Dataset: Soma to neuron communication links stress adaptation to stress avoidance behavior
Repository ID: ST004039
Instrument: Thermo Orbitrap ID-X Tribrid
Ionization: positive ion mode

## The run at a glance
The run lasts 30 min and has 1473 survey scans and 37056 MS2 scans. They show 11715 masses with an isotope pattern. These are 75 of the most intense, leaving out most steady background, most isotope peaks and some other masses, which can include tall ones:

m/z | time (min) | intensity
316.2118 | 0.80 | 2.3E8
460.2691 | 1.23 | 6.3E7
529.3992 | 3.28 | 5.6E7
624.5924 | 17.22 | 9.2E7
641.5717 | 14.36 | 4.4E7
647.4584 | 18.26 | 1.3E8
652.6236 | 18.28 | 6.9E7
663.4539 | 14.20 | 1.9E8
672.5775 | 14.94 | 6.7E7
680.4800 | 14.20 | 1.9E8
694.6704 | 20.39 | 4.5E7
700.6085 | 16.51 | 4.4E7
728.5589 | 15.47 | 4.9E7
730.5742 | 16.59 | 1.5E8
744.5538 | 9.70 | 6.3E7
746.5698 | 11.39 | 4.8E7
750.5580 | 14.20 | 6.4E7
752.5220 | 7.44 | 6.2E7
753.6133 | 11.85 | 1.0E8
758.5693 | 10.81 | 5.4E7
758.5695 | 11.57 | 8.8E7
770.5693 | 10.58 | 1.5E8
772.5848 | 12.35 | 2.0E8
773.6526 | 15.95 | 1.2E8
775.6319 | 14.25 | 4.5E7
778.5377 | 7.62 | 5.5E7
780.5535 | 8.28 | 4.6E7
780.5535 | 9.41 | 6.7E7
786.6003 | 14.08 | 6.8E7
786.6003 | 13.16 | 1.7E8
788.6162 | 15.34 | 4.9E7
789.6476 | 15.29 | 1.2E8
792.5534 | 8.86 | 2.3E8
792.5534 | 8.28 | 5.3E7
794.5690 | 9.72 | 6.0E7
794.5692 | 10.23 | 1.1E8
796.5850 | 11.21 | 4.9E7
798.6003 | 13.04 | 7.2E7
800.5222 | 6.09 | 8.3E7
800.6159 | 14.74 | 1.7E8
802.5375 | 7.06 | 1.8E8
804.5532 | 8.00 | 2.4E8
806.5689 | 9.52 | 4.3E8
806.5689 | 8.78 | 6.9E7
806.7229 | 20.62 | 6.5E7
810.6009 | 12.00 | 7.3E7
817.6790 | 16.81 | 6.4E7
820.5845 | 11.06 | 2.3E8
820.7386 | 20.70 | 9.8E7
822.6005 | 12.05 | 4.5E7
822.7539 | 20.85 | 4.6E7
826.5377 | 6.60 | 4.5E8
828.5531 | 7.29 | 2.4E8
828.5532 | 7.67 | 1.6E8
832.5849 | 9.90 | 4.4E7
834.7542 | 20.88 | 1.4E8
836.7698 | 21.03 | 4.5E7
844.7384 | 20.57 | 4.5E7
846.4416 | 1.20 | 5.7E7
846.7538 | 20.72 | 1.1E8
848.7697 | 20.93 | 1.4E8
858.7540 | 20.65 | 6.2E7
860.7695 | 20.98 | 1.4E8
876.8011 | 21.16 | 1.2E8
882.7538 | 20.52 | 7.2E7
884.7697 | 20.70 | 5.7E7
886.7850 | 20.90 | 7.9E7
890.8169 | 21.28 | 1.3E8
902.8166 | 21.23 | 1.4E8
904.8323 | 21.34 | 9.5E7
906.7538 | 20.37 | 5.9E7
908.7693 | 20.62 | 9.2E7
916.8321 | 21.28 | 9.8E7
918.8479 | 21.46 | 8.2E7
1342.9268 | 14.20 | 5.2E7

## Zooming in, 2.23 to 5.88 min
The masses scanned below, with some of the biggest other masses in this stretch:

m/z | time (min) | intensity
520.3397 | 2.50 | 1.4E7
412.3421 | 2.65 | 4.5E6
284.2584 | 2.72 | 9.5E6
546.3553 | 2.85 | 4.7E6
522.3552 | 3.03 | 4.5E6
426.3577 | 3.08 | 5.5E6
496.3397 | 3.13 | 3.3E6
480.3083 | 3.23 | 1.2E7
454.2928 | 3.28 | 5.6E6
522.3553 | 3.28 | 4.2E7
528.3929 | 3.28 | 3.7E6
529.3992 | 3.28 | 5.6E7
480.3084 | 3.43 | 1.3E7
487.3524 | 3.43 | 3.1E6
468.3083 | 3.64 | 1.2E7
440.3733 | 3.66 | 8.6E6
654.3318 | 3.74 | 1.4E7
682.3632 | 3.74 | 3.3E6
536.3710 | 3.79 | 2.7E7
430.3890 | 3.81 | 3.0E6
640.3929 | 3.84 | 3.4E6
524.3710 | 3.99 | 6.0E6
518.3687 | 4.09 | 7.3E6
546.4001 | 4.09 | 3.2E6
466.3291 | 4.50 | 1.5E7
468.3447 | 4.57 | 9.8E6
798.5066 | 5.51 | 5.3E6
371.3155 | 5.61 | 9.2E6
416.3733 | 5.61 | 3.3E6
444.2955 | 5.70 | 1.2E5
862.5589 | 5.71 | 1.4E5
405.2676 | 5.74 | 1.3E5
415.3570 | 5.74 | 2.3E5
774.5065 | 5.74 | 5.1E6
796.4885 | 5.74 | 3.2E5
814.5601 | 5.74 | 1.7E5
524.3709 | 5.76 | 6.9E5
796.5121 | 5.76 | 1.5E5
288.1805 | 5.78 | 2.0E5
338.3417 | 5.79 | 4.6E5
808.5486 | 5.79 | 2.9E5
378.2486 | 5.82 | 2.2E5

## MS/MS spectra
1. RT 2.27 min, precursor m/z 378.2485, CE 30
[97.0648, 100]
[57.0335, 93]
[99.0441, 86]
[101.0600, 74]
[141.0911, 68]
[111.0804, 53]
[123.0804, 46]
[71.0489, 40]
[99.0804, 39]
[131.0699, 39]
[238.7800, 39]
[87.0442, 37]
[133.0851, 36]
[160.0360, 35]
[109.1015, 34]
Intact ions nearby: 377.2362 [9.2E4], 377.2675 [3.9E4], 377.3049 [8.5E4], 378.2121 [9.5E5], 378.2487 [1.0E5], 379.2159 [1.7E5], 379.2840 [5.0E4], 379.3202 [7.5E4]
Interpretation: C18H36NO7+; most likely C18H32O7 as [M+NH4]+. No structure assigned. This scan alone may not settle the call. The spectrum may be mixed.
Fragment ions:
- m/z 57.0335 C3H5O+
- m/z 71.0489 C4H7O+
- m/z 87.0442 C4H7O2+
- m/z 97.0648 C6H9O+
- m/z 99.0441 C5H7O2+
- m/z 99.0804 C6H11O+
- m/z 101.0600 C5H9O2+
- m/z 109.1015 C8H13+
- m/z 111.0804 C7H11O+
- m/z 123.0804 C8H11O+
- m/z 131.0699 C6H11O3+
- m/z 133.0851 C6H13O3+
- m/z 141.0911 C8H13O2+

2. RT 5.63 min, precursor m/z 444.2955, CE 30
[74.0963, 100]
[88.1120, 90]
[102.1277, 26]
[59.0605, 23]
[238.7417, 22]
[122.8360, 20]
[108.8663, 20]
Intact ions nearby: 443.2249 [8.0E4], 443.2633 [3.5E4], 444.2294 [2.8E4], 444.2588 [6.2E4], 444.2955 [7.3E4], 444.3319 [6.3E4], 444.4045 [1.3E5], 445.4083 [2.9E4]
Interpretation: By mass alone: 102.1277 C6H16N+, 88.1120 C5H14N+, 74.0963 C4H12N+, 59.0605 C2H7N2+. Formula candidates: C23H42NO7+, score 0.40. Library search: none. The spectrum may be mixed.

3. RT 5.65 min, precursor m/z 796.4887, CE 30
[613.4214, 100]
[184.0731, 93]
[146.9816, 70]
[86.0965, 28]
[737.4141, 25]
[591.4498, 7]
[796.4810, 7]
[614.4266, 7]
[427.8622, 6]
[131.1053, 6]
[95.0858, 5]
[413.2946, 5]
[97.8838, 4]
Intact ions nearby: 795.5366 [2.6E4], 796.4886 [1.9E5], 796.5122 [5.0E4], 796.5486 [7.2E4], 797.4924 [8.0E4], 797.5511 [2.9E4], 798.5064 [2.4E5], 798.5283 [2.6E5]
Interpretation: Best ion formula, uncertain: C44H72NNaO8P+. Class: Glycerophospholipids.
Fragment ions:
- m/z 86.0965 C5H12N+
- m/z 95.0858 C7H11+
- m/z 146.9816 C2H5NaO4P+
- m/z 591.4498 C34H65NaO4P+
- m/z 737.4141 C41H63NaO8P+ (loss of C3H9N)
- m/z 796.4810 C44H72NNaO8P+ (precursor)

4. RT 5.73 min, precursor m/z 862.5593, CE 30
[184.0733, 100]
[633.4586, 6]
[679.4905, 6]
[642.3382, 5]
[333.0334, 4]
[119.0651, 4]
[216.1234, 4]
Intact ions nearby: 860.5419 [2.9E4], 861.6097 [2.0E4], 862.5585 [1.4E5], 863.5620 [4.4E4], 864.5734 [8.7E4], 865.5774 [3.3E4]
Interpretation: C48H81NO10P+; most likely C48H80NO10P as [M+H]+. No structure assigned.
Fragment ions:
- m/z 184.0733 C5H15NO4P+
- m/z 642.3382 C32H53NO10P+

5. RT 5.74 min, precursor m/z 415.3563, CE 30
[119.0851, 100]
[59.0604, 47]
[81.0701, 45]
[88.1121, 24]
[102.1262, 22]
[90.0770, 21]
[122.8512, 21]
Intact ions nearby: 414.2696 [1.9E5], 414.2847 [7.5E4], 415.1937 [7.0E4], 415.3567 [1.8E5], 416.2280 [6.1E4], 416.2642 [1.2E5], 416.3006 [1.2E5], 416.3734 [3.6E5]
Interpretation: C28H47O2+; most likely C28H46O2 as [M+H]+. No structure assigned. This scan alone may not settle the call. The spectrum may be mixed.
Structure candidates for C28H46O2 [M+H]+, most likely first:
- Cholesterol Formate, CC(C)CCCC(C)C1CCC2C3CC=C4CC(OC=O)CCC4(C)C3CCC12C 0.22
- 4alpha-formyl-5alpha-cholest-7-en-3beta-ol, CC(C)CCCC(C)C1CCC2C3=CCC4C(C=O)C(O)CCC4(C)C3CCC21C 0.08
- CC(C)CCCC(C)C1CCC2C3CCC4CC(=O)C(=CO)CC4(C)C3CCC12C 0.03
- not listed 0.67
Fragment ions:
- m/z 81.0701 C6H9+
- m/z 119.0851 C9H11+

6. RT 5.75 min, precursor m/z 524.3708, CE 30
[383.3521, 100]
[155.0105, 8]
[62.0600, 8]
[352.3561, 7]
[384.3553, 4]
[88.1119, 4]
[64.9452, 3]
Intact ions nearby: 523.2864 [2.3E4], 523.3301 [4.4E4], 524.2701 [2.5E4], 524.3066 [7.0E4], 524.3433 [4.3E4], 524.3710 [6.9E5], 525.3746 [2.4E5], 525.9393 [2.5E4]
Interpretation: Lipid: LPE 21:0 (C26H54NO7P, [M+H]+).
Fragment ions:
- m/z 62.0600 C2H8NO+
- m/z 155.0105 C3H8O5P+
- m/z 352.3561 C23H46NO+
- m/z 383.3521 C24H47O3+

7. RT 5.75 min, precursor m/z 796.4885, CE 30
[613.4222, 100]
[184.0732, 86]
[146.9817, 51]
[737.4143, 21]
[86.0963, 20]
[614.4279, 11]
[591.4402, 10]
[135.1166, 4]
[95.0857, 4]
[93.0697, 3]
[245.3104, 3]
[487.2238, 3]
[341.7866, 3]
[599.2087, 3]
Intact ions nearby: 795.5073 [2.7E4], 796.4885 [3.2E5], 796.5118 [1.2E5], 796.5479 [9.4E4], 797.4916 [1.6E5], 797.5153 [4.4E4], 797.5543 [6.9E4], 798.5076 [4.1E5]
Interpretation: C44H72NNaO8P+; most likely C44H72NO8P as [M+Na]+. No structure assigned. Class: Glycerophospholipids.
Fragment ions:
- m/z 86.0963 C5H12N+
- m/z 135.1166 C10H15+
- m/z 146.9817 C2H5NaO4P+
- m/z 591.4402 C39H59O4+
- m/z 737.4143 C41H63NaO8P+ (loss of C3H9N)

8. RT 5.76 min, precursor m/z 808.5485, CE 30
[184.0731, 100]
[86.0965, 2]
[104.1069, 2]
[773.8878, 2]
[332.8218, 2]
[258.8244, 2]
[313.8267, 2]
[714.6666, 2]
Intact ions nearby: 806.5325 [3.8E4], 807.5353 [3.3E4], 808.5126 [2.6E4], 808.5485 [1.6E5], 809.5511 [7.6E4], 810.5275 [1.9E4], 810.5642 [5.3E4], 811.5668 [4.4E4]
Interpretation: Best ion formula, uncertain: C45H79NO9P+.
Fragment ions:
- m/z 184.0731 C5H15NO4P+

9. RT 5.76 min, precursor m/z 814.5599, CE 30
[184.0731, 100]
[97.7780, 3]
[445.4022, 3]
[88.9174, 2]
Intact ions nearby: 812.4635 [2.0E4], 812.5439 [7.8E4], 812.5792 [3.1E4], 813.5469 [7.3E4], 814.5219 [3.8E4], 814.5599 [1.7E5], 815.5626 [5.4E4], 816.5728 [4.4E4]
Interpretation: Best ion formula, uncertain: C44H81NO10P+.
Fragment ions:
- m/z 184.0731 C5H15NO4P+

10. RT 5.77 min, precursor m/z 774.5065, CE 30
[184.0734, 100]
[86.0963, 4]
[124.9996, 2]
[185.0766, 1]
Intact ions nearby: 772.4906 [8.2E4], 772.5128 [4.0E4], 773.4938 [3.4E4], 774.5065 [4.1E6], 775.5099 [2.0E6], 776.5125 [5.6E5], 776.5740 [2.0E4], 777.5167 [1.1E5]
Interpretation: Comes out with scan 7, and the two masses fit one molecule, C44H72NO8P, as [M+Na]+ there and [M+H]+ here. The ion is then C44H73NO8P+.
Fragment ions:
- m/z 184.0734 C5H15NO4P+

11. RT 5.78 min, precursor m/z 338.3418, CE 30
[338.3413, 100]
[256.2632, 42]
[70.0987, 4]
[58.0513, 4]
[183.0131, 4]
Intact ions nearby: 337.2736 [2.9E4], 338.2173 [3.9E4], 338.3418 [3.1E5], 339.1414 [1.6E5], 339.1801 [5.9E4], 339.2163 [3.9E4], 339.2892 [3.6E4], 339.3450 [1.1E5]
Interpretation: Composition C22H44NO+; not identified further.
Structure candidates for C22H43NO [M+H]+, most likely first:
- N-cyclohexylhexadecanamide, CCCCCCCCCCCCCCCC(=O)NC1CCCCC1 0.18
- not listed 0.82
Fragment ions:
- m/z 256.2632 C16H34NO+ (loss of C6H10)
- m/z 338.3413 C22H44NO+ (precursor)

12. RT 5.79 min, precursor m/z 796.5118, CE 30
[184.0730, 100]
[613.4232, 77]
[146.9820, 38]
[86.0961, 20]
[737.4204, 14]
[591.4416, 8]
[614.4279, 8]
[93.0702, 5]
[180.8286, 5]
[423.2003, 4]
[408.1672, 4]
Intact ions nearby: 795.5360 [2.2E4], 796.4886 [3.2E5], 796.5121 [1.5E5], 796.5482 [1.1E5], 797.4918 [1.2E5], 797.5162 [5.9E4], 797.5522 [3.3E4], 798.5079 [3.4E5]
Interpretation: C43H75NO10P+; most likely C43H74NO10P as [M+H]+. No structure assigned.
Fragment ions:
- m/z 86.0961 C5H12N+
- m/z 93.0702 C7H9+
- m/z 184.0730 C5H15NO4P+

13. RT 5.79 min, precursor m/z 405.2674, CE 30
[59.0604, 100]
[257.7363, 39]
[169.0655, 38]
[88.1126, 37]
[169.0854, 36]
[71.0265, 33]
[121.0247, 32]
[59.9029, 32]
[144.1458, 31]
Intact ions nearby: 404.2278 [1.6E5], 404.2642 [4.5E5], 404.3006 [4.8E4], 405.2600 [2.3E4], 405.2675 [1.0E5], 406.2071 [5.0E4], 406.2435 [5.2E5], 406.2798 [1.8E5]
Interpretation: Best ion formula, uncertain: C20H38NO7+. What was isolated is the M+1 isotope of that ion.

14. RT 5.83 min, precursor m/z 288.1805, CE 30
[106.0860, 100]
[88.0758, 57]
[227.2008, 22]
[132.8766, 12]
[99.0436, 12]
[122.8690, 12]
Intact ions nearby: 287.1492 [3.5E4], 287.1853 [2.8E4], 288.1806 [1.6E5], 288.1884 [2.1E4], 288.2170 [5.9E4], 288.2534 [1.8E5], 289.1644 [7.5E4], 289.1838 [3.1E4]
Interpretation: Composition C14H26NO5+; not identified further. This scan alone may not settle the call. The spectrum may be mixed.
Fragment ions:
- m/z 88.0758 C4H10NO+
- m/z 99.0436 C5H7O2+
- m/z 106.0860 C4H12NO2+

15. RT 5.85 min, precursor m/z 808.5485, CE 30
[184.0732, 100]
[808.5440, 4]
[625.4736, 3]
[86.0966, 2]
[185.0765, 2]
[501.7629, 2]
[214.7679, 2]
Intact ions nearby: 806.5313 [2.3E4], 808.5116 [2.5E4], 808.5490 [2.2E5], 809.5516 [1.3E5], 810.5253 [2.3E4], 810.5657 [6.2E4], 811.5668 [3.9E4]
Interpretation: Best ion formula, uncertain: C45H79NO9P+.
Fragment ions:
- m/z 184.0732 C5H15NO4P+
- m/z 808.5440 C45H79NO9P+ (precursor)

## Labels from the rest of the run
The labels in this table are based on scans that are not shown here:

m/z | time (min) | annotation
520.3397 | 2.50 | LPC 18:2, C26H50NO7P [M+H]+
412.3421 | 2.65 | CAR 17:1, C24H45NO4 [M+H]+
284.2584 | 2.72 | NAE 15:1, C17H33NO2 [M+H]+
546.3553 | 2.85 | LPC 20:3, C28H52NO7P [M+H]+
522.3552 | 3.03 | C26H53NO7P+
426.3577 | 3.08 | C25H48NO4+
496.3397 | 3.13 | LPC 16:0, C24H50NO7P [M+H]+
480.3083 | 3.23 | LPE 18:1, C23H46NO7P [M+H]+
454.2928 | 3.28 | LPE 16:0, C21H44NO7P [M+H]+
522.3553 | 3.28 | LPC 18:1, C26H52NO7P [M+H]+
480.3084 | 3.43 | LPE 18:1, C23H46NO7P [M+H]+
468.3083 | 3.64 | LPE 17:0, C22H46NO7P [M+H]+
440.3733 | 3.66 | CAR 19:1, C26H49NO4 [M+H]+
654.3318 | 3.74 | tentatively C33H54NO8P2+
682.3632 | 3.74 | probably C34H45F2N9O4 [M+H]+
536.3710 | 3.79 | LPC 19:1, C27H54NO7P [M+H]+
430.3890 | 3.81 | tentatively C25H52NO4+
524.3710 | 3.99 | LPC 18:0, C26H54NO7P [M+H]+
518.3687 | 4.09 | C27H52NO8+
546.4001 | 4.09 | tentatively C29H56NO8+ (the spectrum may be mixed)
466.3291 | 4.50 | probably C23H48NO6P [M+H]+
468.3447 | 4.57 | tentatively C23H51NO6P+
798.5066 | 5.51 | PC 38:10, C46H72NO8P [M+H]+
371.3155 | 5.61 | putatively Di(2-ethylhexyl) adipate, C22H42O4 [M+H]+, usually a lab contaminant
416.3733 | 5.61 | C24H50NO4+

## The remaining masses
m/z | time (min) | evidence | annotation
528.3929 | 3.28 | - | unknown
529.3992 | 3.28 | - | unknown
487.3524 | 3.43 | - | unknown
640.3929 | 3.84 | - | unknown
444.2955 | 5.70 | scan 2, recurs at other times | unknown (perhaps background, or a peak's tail)
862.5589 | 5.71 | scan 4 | probably C48H80NO10P [M+H]+
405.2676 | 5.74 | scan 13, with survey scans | probably an isotope peak of 404.2642
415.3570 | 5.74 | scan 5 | probably C28H46O2 [M+H]+ (the spectrum may be mixed)
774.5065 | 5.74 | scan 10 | probably C44H72NO8P [M+H]+
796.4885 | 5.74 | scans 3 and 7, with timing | probably [M+Na]+ of the molecule that gives 774.5065 (C44H72NO8P)
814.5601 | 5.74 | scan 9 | tentatively C44H81NO10P+
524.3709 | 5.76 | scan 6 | LPE 21:0, C26H54NO7P [M+H]+
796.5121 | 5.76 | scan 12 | probably C43H74NO10P [M+H]+
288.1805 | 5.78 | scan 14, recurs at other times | probably C14H26NO5+ (the spectrum may be mixed) (perhaps background, or a peak's tail)
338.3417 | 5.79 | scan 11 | C22H44NO+
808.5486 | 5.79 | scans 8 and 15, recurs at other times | tentatively C45H79NO9P+ (perhaps background, or a peak's tail)
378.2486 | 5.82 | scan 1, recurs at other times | probably C18H32O7 [M+NH4]+ (the spectrum may be mixed) (perhaps background, or a peak's tail)

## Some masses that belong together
- At 5.74 min, 2 masses probably come from one molecule, C44H72NO8P: 774.5065 [M+H]+ and 796.4885 [M+Na]+.